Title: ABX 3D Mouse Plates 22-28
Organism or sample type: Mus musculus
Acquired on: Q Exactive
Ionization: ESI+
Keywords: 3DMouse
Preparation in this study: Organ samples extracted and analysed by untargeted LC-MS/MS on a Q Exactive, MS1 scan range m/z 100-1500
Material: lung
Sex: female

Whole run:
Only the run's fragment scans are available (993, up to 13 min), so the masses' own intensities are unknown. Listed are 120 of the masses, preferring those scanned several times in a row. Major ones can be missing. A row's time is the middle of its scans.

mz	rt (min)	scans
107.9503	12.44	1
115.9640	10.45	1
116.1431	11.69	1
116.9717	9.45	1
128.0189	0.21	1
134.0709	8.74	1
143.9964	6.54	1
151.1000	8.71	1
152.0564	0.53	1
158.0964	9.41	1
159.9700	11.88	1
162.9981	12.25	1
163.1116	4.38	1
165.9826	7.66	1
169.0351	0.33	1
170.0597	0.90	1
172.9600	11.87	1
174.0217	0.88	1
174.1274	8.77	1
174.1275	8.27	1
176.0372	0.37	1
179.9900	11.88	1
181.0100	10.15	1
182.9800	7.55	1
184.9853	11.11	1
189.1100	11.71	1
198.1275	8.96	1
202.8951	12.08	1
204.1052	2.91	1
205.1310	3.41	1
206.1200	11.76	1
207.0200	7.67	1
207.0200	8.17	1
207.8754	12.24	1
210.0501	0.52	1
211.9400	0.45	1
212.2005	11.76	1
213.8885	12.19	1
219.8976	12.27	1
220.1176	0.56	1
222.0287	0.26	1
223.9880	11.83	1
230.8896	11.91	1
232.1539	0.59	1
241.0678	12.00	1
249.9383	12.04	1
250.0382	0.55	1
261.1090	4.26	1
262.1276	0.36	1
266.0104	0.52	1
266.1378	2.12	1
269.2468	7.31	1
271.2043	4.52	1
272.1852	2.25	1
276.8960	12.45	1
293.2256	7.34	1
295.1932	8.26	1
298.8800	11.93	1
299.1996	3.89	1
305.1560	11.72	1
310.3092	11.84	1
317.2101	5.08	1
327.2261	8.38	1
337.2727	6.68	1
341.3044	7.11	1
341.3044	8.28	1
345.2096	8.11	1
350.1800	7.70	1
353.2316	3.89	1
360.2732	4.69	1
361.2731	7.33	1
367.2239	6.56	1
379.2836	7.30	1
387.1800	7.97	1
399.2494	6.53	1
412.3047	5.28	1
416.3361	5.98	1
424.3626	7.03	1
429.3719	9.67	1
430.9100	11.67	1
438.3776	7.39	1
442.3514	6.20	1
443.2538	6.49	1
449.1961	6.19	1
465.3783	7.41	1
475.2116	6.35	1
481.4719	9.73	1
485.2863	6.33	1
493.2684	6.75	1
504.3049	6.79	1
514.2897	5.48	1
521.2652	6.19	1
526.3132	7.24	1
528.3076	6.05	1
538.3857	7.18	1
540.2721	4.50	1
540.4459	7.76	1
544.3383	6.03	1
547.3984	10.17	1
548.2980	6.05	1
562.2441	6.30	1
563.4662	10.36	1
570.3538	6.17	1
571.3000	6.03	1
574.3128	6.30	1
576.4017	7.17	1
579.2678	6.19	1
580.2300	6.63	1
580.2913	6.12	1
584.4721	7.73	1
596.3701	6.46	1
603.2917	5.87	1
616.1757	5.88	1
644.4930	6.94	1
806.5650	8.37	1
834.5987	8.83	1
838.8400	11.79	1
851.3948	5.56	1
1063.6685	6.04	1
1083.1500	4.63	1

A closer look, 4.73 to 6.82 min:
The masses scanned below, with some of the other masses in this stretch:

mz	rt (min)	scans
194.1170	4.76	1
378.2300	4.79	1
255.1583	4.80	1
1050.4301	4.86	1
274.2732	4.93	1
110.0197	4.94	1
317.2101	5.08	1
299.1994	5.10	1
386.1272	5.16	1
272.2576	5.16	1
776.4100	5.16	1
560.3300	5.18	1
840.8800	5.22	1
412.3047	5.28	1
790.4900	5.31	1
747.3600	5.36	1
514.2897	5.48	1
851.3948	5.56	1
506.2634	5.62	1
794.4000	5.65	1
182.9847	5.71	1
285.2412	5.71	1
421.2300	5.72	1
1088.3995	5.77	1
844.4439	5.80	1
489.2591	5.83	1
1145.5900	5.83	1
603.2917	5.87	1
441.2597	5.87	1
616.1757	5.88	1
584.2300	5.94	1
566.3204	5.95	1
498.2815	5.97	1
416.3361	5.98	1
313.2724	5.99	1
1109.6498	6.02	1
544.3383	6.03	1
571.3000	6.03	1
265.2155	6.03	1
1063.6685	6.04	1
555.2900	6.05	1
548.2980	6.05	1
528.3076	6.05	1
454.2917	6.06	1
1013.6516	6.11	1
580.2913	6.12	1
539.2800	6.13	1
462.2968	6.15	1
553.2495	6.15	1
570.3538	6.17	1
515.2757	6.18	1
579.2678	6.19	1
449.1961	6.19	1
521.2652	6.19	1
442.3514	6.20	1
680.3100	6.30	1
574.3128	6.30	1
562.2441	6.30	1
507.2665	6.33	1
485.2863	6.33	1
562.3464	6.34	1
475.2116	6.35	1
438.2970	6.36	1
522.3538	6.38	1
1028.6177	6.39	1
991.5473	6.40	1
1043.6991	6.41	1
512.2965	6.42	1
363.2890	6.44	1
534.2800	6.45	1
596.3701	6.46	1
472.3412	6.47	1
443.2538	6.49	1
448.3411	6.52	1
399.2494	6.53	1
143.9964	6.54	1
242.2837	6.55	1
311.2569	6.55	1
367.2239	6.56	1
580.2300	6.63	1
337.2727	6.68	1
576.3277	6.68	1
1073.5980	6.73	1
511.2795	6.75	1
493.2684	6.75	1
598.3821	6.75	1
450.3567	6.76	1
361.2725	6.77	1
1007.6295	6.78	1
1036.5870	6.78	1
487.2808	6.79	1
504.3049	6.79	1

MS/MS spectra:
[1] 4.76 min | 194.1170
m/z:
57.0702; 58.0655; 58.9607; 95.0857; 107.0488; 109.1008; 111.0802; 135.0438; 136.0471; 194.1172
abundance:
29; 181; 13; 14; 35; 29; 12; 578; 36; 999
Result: [M]+ of C11H16NO2; best candidate, uncertain: (4-carboxyphenyl)methyl-trimethylazanium, C[N+](C)(C)Cc1ccc(C(=O)O)cc1.
Annotated peaks:
- 57.0702 = C4H9+
- 58.0655 = C3H8N+
- 107.0488 = C7H7O+
- 109.1008 = C8H13+
- 135.0438 = C8H7O2+
- 194.1172 = C11H16NO2+ (precursor)
Structure candidates for C11H16NO2 [M]+, most likely first:
- (4-carboxyphenyl)methyl-trimethylazanium, C[N+](C)(C)Cc1ccc(C(=O)O)cc1, p=0.56
- (3-carboxyphenyl)methyl-trimethylazanium, C[N+](C)(C)Cc1cccc(C(=O)O)c1, p=0.06
- other, p=0.38

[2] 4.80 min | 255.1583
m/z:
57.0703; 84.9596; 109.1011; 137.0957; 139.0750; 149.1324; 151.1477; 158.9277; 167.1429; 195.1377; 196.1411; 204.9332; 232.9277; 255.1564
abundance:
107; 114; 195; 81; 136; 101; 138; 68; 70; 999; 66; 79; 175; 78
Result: C14H23O4+; most likely C14H22O4 as [M+H]+. No structure assigned.
Annotated peaks:
- 57.0703 = C4H9+
- 109.1011 = C8H13+
- 137.0957 = C9H13O+
- 139.0750 = C8H11O2+
- 149.1324 = C11H17+
- 151.1477 = C11H19+
- 167.1429 = C11H19O+
- 195.1377 = C12H19O2+
- 255.1564 = C14H23O4+ (precursor)

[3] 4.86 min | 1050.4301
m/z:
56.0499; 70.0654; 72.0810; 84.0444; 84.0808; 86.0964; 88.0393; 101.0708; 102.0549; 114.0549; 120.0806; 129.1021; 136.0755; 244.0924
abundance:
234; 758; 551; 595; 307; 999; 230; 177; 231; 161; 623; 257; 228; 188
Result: Small ions: 136.0755 C8H10NO+, 129.1021 C6H13N2O+, 120.0806 C8H10N+, 114.0549 C5H8NO2+, 102.0549 C4H8NO2+, 101.0708 C4H9N2O+, 88.0393 C3H6NO2+, 86.0964 C5H12N+, 84.0808 C5H10N+, 84.0444 C4H6NO+, 72.0810 C4H10N+, 70.0654 C4H8N+, 56.0499 C3H6N+. Often a marker: 136.0755 (tyrosine immonium), 120.0806 (phenylalanine immonium), 86.0964 (leucine or isoleucine immonium); isomers are possible. No formula scored well. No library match.

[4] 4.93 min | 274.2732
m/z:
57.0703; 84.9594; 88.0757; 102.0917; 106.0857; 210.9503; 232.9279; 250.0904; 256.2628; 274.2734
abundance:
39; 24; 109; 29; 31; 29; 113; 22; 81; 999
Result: Ion formula C16H36NO2+; adduct and structure open.
Annotated peaks:
- 57.0703 = C4H9+
- 88.0757 = C4H10NO+
- 102.0917 = C5H12NO+
- 106.0857 = C4H12NO2+
- 256.2628 = C16H34NO+
- 274.2734 = C16H36NO2+ (precursor)

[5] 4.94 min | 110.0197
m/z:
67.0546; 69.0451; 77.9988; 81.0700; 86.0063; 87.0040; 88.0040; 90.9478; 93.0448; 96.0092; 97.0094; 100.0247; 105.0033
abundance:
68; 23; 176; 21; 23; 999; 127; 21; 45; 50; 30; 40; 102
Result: Likely inorganic or metal-containing ion. A better scan would help confirm this.

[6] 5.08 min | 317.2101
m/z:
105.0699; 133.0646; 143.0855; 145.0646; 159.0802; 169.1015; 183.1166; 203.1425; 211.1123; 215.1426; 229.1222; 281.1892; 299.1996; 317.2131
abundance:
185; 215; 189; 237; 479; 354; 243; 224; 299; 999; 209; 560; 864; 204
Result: Ion formula C20H29O3+; adduct and structure open.
Annotated peaks:
- 105.0699 = C8H9+
- 133.0646 = C9H9O+
- 143.0855 = C11H11+
- 145.0646 = C10H9O+
- 159.0802 = C11H11O+
- 169.1015 = C13H13+
- 183.1166 = C14H15+
- 203.1425 = C14H19O+
- 215.1426 = C15H19O+
- 229.1222 = C15H17O2+
- 281.1892 = C20H25O+
- 299.1996 = C20H27O2+
- 317.2131 = C20H29O3+ (precursor)

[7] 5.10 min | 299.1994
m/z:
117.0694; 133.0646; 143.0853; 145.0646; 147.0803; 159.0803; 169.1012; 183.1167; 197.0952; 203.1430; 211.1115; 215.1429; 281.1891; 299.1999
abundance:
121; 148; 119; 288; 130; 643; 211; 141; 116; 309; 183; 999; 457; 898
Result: Ion formula C20H27O2+; adduct and structure open.
Annotated peaks:
- 117.0694 = C9H9+
- 133.0646 = C9H9O+
- 143.0853 = C11H11+
- 145.0646 = C10H9O+
- 147.0803 = C10H11O+
- 159.0803 = C11H11O+
- 169.1012 = C13H13+
- 183.1167 = C14H15+
- 197.0952 = C14H13O+
- 203.1430 = C14H19O+
- 211.1115 = C15H15O+
- 215.1429 = C15H19O+
- 281.1891 = C20H25O+
- 299.1999 = C20H27O2+ (precursor)

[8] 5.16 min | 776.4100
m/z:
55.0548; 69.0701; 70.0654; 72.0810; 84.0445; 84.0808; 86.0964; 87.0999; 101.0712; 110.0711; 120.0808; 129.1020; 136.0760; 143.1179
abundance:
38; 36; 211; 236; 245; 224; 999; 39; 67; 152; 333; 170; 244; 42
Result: Small ions: 136.0760 C8H10NO+, 129.1020 C6H13N2O+, 120.0808 C8H10N+, 110.0711 C5H8N3+, 101.0712 C4H9N2O+, 86.0964 C5H12N+, 84.0808 C5H10N+, 84.0445 C4H6NO+, 72.0810 C4H10N+, 70.0654 C4H8N+. Often a marker: 136.0760 (tyrosine immonium), 120.0808 (phenylalanine immonium), 110.0711 (histidine immonium); isomers are possible. No formula scored well. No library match.

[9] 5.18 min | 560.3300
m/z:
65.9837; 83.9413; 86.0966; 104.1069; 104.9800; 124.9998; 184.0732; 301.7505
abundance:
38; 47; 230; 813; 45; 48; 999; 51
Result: Ion formula C26H52NNaO8P+; adduct and structure open. Class: Glycerophospholipids. This ion alone may not settle the call.
Annotated peaks:
- 86.0966 = C5H12N+
- 104.1069 = C5H14NO+

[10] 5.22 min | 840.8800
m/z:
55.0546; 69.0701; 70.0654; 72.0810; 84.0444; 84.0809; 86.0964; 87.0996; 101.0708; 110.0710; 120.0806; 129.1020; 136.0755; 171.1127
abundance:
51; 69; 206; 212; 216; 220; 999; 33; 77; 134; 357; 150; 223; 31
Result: Small ions: 136.0755 C8H10NO+, 129.1020 C6H13N2O+, 120.0806 C8H10N+, 110.0710 C5H8N3+, 101.0708 C4H9N2O+, 86.0964 C5H12N+, 84.0809 C5H10N+, 84.0444 C4H6NO+, 72.0810 C4H10N+, 70.0654 C4H8N+, 69.0701 C5H9+, 55.0546 C4H7+. Often a marker: 136.0755 (tyrosine immonium), 120.0806 (phenylalanine immonium), 86.0964 (leucine or isoleucine immonium); isomers are possible. No formula scored well. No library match.

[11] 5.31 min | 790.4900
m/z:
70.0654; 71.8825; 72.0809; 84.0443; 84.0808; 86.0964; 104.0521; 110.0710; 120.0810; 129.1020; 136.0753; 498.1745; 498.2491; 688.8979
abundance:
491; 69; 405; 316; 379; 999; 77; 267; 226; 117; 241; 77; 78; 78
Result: Small ions: 136.0753 C8H10NO+, 129.1020 C6H13N2O+, 120.0810 C8H10N+, 110.0710 C5H8N3+, 86.0964 C5H12N+, 84.0808 C5H10N+, 84.0443 C4H6NO+, 72.0809 C4H10N+, 70.0654 C4H8N+. Often a marker: 136.0753 (tyrosine immonium), 120.0810 (phenylalanine immonium), 110.0710 (histidine immonium); isomers are possible. No formula scored well. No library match.

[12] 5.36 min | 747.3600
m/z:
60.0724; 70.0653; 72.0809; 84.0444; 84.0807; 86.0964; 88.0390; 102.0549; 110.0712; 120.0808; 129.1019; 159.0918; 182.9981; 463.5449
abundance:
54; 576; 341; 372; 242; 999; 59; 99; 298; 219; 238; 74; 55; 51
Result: Small ions: 159.0918 C10H11N2+, 129.1019 C6H13N2O+, 120.0808 C8H10N+, 110.0712 C5H8N3+, 102.0549 C4H8NO2+, 88.0390 C3H6NO2+, 86.0964 C5H12N+, 84.0807 C5H10N+, 84.0444 C4H6NO+, 72.0809 C4H10N+, 70.0653 C4H8N+. Often a marker: 120.0808 (phenylalanine immonium), 110.0712 (histidine immonium), 86.0964 (leucine or isoleucine immonium); isomers are possible. Tentative formulas, best first: C41H55N4O5S2+ 0.15. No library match.

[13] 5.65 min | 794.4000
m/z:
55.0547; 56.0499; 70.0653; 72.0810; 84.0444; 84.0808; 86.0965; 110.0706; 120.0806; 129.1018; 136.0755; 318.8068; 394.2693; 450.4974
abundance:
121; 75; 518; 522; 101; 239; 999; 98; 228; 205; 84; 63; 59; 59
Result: Small ions: 136.0755 C8H10NO+, 129.1018 C6H13N2O+, 120.0806 C8H10N+, 110.0706 C5H8N3+, 86.0965 C5H12N+, 84.0808 C5H10N+, 84.0444 C4H6NO+, 72.0810 C4H10N+, 70.0653 C4H8N+, 56.0499 C3H6N+, 55.0547 C4H7+. Often a marker: 120.0806 (phenylalanine immonium), 86.0965 (leucine or isoleucine immonium), 84.0808 (lysine or pipecolate immonium); isomers are possible. No formula scored well. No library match.

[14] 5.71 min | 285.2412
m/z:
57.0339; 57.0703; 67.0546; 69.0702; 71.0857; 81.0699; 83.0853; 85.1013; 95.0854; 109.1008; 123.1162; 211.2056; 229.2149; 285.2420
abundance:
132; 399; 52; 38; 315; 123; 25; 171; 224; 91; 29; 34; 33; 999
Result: Ion formula C17H33O3+; adduct and structure open. Class: Glycerolipids.
Annotated peaks:
- 57.0339 = C3H5O+
- 57.0703 = C4H9+
- 67.0546 = C5H7+
- 69.0702 = C5H9+
- 71.0857 = C5H11+
- 81.0699 = C6H9+
- 83.0853 = C6H11+
- 85.1013 = C6H13+
- 95.0854 = C7H11+
- 109.1008 = C8H13+
- 123.1162 = C9H15+
- 211.2056 = C14H27O+
- 285.2420 = C17H33O3+ (precursor)

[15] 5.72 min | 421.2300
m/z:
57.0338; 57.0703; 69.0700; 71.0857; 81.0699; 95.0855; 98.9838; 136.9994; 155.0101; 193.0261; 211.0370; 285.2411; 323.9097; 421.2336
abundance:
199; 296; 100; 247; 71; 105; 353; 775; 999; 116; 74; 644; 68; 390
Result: Small ions: 95.0855 C7H11+, 81.0699 C6H9+, 71.0857 C5H11+, 69.0700 C5H9+, 57.0703 C4H9+, 57.0338 C3H5O+. Tentative formulas, best first: C18H39NaO7P+ 0.29; C20H34N2NaO6+ 0.13. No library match.

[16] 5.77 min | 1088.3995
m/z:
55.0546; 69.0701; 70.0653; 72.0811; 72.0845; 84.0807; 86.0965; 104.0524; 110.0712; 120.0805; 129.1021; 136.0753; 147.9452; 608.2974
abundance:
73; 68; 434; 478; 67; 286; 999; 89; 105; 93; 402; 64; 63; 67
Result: Small ions: 136.0753 C8H10NO+, 129.1021 C6H13N2O+, 120.0805 C8H10N+, 110.0712 C5H8N3+, 86.0965 C5H12N+, 84.0807 C5H10N+, 72.0811 C4H10N+, 70.0653 C4H8N+, 69.0701 C5H9+, 55.0546 C4H7+. Often a marker: 86.0965 (leucine or isoleucine immonium), 84.0807 (lysine or pipecolate immonium), 70.0653 (proline immonium); isomers are possible. No formula scored well. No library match.

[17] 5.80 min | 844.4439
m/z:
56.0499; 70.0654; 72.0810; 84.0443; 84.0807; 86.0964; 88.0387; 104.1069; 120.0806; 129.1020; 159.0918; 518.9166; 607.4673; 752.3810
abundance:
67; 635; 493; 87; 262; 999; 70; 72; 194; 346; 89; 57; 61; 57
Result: Small ions: 159.0918 C10H11N2+, 129.1020 C6H13N2O+, 120.0806 C8H10N+, 104.1069 C5H14NO+, 88.0387 C3H6NO2+, 86.0964 C5H12N+, 84.0807 C5H10N+, 84.0443 C4H6NO+, 72.0810 C4H10N+, 70.0654 C4H8N+, 56.0499 C3H6N+. Often a marker: 120.0806 (phenylalanine immonium), 86.0964 (leucine or isoleucine immonium), 84.0807 (lysine or pipecolate immonium); isomers are possible. No formula scored well. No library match.

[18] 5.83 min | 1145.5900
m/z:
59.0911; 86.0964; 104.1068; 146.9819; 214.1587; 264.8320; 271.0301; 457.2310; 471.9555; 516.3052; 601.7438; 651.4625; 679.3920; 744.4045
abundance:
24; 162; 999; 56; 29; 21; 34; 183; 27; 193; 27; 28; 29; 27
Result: Small ions: 104.1068 C5H14NO+, 86.0964 C5H12N+. Often a marker: 104.1068 (choline), 86.0964 (leucine or isoleucine immonium); isomers are possible. No formula scored well. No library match.

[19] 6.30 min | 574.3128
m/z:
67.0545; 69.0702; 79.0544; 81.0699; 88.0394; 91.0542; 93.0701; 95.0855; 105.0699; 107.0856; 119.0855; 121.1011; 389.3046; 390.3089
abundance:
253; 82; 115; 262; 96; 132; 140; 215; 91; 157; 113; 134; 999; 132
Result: Ion formula C28H49NO9P+; adduct and structure open. Class: Glycerophospholipids.
Annotated peaks:
- 67.0545 = C5H7+
- 69.0702 = C5H9+
- 79.0544 = C6H7+
- 81.0699 = C6H9+
- 88.0394 = C3H6NO2+
- 91.0542 = C7H7+
- 93.0701 = C7H9+
- 95.0855 = C7H11+
- 105.0699 = C8H9+
- 107.0856 = C8H11+
- 119.0855 = C9H11+
- 121.1011 = C9H13+
- 389.3046 = C25H41O3+

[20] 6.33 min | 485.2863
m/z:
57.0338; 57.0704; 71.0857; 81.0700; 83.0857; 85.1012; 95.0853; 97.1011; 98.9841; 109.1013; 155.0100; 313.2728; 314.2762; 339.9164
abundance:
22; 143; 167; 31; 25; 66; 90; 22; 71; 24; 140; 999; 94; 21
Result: A weak lead: LPG 16:0, C22H45O9P, [M+H]+.
Annotated peaks:
- 57.0704 = C4H9+
- 71.0857 = C5H11+
- 85.1012 = C6H13+
- 95.0853 = C7H11+
- 98.9841 = H4O4P+
- 155.0100 = C3H8O5P+
- 313.2728 = C19H37O3+

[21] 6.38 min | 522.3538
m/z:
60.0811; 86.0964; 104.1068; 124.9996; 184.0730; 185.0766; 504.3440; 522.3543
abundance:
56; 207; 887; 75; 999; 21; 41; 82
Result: Lipid: LPC 18:1 (C26H52NO7P, [M+H]+).
Annotated peaks:
- 60.0811 = C3H10N+
- 86.0964 = C5H12N+
- 104.1068 = C5H14NO+
- 124.9996 = C2H6O4P+
- 184.0730 = C5H15NO4P+
- 504.3440 = C26H51NO6P+
- 522.3543 = C26H53NO7P+ (precursor)

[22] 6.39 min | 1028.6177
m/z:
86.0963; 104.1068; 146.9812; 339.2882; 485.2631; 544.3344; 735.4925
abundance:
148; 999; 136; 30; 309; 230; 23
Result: Small ions: 104.1068 C5H14NO+, 86.0963 C5H12N+. Often a marker: 104.1068 (choline); isomers are possible. No formula scored well. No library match.

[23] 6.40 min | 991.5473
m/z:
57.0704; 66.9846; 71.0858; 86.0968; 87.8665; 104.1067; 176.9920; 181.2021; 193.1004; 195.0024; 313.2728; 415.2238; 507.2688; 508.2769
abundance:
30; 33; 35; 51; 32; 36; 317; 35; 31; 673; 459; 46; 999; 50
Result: Appears at about the same time as scan 20, and together they fit one molecule, C22H45O9P, as [M+H]+ there and [2M+Na]+ here. So this ion is probably C44H90NaO18P2+.
Annotated peaks:
- 176.9920 = C3H7NaO5P+
- 195.0024 = C3H9NaO6P+
- 313.2728 = C19H37O3+

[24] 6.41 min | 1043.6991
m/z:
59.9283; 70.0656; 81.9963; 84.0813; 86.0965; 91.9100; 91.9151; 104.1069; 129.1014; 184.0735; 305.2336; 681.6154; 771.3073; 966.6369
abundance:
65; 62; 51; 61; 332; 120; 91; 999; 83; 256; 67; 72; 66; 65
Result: Appears at about the same time as scan 21, and the two masses fit one molecule, C26H52NO7P, as [M+H]+ there and [2M+H]+ here. So this ion is probably C52H105N2O14P2+.
Annotated peaks:
- 70.0656 = C4H8N+
- 84.0813 = C5H10N+
- 86.0965 = C5H12N+
- 104.1069 = C5H14NO+
- 129.1014 = C6H13N2O+
- 184.0735 = C5H15NO4P+

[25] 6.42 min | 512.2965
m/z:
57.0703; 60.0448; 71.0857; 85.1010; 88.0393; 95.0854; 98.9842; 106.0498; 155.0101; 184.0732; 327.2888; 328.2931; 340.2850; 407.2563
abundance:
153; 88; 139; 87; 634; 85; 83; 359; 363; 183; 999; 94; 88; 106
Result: A weak lead: LPS 17:0, C23H46NO9P, [M+H]+.
Annotated peaks:
- 57.0703 = C4H9+
- 60.0448 = C2H6NO+
- 71.0857 = C5H11+
- 85.1010 = C6H13+
- 88.0393 = C3H6NO2+
- 95.0854 = C7H11+
- 98.9842 = H4O4P+
- 106.0498 = C3H8NO3+
- 155.0101 = C3H8O5P+
- 184.0732 = C5H15NO4P+
- 327.2888 = C20H39O3+
- 340.2850 = C20H38NO3+
- 407.2563 = C20H40O6P+

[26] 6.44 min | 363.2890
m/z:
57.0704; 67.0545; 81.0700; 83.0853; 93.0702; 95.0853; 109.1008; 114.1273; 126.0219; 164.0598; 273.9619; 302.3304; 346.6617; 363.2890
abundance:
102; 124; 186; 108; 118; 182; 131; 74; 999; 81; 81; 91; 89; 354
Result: Best ion formula, uncertain: C23H39O3+. May be an in-source fragment.

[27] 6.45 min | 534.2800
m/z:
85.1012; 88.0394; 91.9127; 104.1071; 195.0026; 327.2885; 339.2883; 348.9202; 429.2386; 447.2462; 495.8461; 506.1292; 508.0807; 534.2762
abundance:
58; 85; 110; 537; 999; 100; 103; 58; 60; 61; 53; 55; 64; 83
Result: Elutes with scan 25, and the two masses fit one molecule, C23H46NO9P, as [M+H]+ there and [M+Na]+ here. A weak lead: LPS 17:0, C23H46NO9P, [M+Na]+. This ion alone may not settle the call.
Annotated peaks:
- 85.1012 = C6H13+
- 88.0394 = C3H6NO2+
- 104.1071 = C5H14NO+
- 195.0026 = C3H9NaO6P+
- 327.2885 = C20H39O3+
- 339.2883 = C21H39O3+
- 534.2762 = C23H46NNaO9P+ (precursor)

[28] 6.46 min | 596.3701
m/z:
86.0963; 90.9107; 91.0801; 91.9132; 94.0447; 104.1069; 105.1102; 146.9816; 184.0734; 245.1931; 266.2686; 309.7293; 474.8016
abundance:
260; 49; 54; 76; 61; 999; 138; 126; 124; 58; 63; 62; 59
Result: Likely the lipid LPC 24:6 (C32H54NO7P, [M+H]+). A better scan would help confirm this.
Annotated peaks:
- 86.0963 = C5H12N+
- 104.1069 = C5H14NO+
- 184.0734 = C5H15NO4P+

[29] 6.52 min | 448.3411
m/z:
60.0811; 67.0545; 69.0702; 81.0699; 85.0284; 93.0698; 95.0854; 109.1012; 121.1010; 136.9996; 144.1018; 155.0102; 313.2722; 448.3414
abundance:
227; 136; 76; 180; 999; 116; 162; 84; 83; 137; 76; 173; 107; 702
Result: Ion formula C27H46NO4+; adduct and structure open. Class: Fatty Acyls.
Annotated peaks:
- 60.0811 = C3H10N+
- 67.0545 = C5H7+
- 69.0702 = C5H9+
- 81.0699 = C6H9+
- 85.0284 = C4H5O2+
- 93.0698 = C7H9+
- 95.0854 = C7H11+
- 109.1012 = C8H13+
- 121.1010 = C9H13+
- 144.1018 = C7H14NO2+
- 313.2722 = C19H37O3+
- 448.3414 = C27H46NO4+ (precursor)

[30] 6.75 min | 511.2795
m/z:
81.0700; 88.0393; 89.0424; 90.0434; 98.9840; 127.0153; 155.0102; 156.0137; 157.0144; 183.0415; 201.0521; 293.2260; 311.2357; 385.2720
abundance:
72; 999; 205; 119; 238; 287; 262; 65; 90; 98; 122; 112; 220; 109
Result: C27H44O7P+; most likely C27H43O7P as [M+H]+. No structure assigned.

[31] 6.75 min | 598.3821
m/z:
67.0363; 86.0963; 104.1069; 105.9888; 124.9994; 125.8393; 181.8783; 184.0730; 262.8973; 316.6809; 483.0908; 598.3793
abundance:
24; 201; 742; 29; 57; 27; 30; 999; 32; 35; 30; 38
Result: A weak lead: LPC 24:5, C32H56NO7P, [M+H]+.
Annotated peaks:
- 86.0963 = C5H12N+
- 104.1069 = C5H14NO+
- 124.9994 = C2H6O4P+
- 184.0730 = C5H15NO4P+
- 598.3793 = C32H57NO7P+ (precursor)

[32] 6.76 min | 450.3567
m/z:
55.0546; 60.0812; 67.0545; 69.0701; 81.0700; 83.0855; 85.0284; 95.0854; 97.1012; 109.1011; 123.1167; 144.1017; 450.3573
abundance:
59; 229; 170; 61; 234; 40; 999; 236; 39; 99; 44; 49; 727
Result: [M+H]+ of CAR 20:3, C27H47NO4 (rule-based lipid annotation).
Annotated peaks:
- 55.0546 = C4H7+
- 60.0812 = C3H10N+
- 67.0545 = C5H7+
- 69.0701 = C5H9+
- 81.0700 = C6H9+
- 83.0855 = C6H11+
- 85.0284 = C4H5O2+
- 95.0854 = C7H11+
- 109.1011 = C8H13+
- 123.1167 = C9H15+
- 144.1017 = C7H14NO2+
- 450.3573 = C27H48NO4+ (precursor)

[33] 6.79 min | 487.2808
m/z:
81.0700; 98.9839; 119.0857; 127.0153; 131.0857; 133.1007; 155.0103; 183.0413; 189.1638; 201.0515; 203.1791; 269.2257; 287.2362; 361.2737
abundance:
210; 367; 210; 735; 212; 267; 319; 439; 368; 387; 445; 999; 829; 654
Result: C25H44O7P+; most likely C25H43O7P as [M+H]+. No structure assigned. Class: Glycerophospholipids.
Annotated peaks:
- 81.0700 = C6H9+
- 98.9839 = H4O4P+
- 119.0857 = C9H11+
- 127.0153 = C2H8O4P+
- 131.0857 = C10H11+
- 133.1007 = C10H13+
- 155.0103 = C3H8O5P+
- 183.0413 = C5H12O5P+
- 189.1638 = C14H21+
- 201.0515 = C5H14O6P+
- 203.1791 = C15H23+
- 269.2257 = C20H29+
- 287.2362 = C20H31O+
- 361.2737 = C23H37O3+
Structure candidates for C25H43O7P [M+H]+, most likely first:
- CCCCCC=CCC=CCC=CCC=CCCCC(=O)OCC(O)COP(=O)(O)OCC (in silico), p=0.17
- CCCCCC=CCC=CCC=CCC=CCCCC(=O)OC(CO)COP(=O)(O)OCC (in silico), p=0.04
- other, p=0.79

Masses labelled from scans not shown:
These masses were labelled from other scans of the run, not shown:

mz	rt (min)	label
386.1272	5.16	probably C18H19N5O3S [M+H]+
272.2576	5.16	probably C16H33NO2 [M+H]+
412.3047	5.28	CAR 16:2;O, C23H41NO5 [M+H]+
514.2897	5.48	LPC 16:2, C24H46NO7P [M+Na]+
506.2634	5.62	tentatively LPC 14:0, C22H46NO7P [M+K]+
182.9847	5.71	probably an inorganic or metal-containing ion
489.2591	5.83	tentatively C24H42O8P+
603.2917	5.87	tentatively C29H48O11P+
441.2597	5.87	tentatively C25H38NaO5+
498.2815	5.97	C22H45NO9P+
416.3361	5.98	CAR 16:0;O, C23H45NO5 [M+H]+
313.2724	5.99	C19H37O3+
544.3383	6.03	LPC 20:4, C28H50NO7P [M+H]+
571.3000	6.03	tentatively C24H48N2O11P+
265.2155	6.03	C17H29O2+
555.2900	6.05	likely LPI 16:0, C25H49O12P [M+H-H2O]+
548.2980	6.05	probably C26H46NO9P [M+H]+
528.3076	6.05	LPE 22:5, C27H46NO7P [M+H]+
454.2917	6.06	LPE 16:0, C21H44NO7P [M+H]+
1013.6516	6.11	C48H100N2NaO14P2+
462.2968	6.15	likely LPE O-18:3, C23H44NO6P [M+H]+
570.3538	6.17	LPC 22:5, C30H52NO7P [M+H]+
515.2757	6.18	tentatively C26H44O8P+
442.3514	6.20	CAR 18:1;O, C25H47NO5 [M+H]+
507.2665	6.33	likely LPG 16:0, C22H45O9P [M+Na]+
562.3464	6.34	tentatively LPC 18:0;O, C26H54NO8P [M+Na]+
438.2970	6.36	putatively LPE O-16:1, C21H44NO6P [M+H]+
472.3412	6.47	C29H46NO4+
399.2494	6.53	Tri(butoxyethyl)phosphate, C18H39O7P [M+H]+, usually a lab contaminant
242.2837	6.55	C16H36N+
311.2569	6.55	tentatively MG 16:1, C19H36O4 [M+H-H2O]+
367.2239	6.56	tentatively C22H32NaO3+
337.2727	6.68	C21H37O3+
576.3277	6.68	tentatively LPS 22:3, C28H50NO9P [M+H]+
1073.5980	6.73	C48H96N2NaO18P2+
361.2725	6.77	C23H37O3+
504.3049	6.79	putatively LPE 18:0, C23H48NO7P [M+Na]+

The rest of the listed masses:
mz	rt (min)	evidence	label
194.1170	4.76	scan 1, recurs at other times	tentatively (4-carboxyphenyl)methyl-trimethylazanium, C11H16NO2 [M]+, usually a lab contaminant (perhaps background, or a peak's tail)
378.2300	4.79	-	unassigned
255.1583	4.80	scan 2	probably C14H22O4 [M+H]+
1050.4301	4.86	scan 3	unassigned
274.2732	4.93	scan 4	C16H36NO2+
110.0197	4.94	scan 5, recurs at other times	probably an inorganic or metal-containing ion (perhaps background, or a peak's tail)
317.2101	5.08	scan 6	C20H29O3+
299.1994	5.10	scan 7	C20H27O2+
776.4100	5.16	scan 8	unassigned
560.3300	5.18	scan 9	probably C26H52NNaO8P+
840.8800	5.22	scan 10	unassigned
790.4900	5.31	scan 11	unassigned
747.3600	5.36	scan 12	unassigned
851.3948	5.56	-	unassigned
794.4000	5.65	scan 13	unassigned
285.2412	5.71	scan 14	C17H33O3+
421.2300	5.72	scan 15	unassigned
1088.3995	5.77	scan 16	unassigned
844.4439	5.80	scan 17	unassigned
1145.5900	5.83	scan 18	unassigned
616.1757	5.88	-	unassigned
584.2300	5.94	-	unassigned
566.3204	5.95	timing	probably [M+Na]+ of the molecule that gives 544.3383 (LPC 20:4)
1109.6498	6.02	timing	probably [2M+Na]+ of the molecule that gives 544.3383 (LPC 20:4)
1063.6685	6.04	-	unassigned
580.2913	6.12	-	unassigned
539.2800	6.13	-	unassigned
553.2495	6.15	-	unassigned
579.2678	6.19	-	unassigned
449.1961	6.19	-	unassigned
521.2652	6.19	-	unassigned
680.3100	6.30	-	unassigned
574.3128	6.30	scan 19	C28H49NO9P+
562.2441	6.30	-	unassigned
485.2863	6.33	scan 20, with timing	probably [M+H]+ of the molecule that gives 507.2665 (likely LPG 16:0)
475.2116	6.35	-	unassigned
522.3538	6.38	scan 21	LPC 18:1, C26H52NO7P [M+H]+
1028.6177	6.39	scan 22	unassigned
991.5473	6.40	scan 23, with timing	probably [2M+Na]+ of the molecule that gives 507.2665 (likely LPG 16:0)
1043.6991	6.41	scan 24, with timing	probably [2M+H]+ of the molecule that gives 522.3538 (LPC 18:1)
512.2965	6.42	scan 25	tentatively LPS 17:0, C23H46NO9P [M+H]+
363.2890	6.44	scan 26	tentatively C23H39O3+
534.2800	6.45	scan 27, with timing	probably [M+Na]+ of the molecule that gives 512.2965 (tentatively LPS 17:0)
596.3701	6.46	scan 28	likely LPC 24:6, C32H54NO7P [M+H]+
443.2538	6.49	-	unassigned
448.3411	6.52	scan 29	C27H46NO4+
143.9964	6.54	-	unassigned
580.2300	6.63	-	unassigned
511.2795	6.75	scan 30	probably C27H43O7P [M+H]+
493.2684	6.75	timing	probably [M+H-H2O]+ of the molecule that gives 511.2795 (C27H43O7P)
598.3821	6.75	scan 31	tentatively LPC 24:5, C32H56NO7P [M+H]+
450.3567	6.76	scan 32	CAR 20:3, C27H47NO4 [M+H]+
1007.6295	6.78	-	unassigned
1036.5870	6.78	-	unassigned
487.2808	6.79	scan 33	probably C25H43O7P [M+H]+

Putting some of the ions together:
- At 6.03 min, 3 masses probably come from one molecule, LPC 20:4 (C28H50NO7P): 544.3383 [M+H]+, 566.3204 [M+Na]+ and 1109.6498 [2M+Na]+.
- At 6.33 min, 3 masses probably come from one molecule, likely LPG 16:0 (C22H45O9P): 507.2665 [M+Na]+, 485.2863 [M+H]+ and 991.5473 [2M+Na]+.
- At 6.38 min, 2 masses probably come from one molecule, LPC 18:1 (C26H52NO7P): 522.3538 [M+H]+ and 1043.6991 [2M+H]+.
- At 6.42 min, 2 masses probably come from one molecule, tentatively LPS 17:0 (C23H46NO9P): 512.2965 [M+H]+ and 534.2800 [M+Na]+.
- At 6.75 min, 2 masses probably come from one molecule, C27H43O7P: 511.2795 [M+H]+ and 493.2684 [M+H-H2O]+.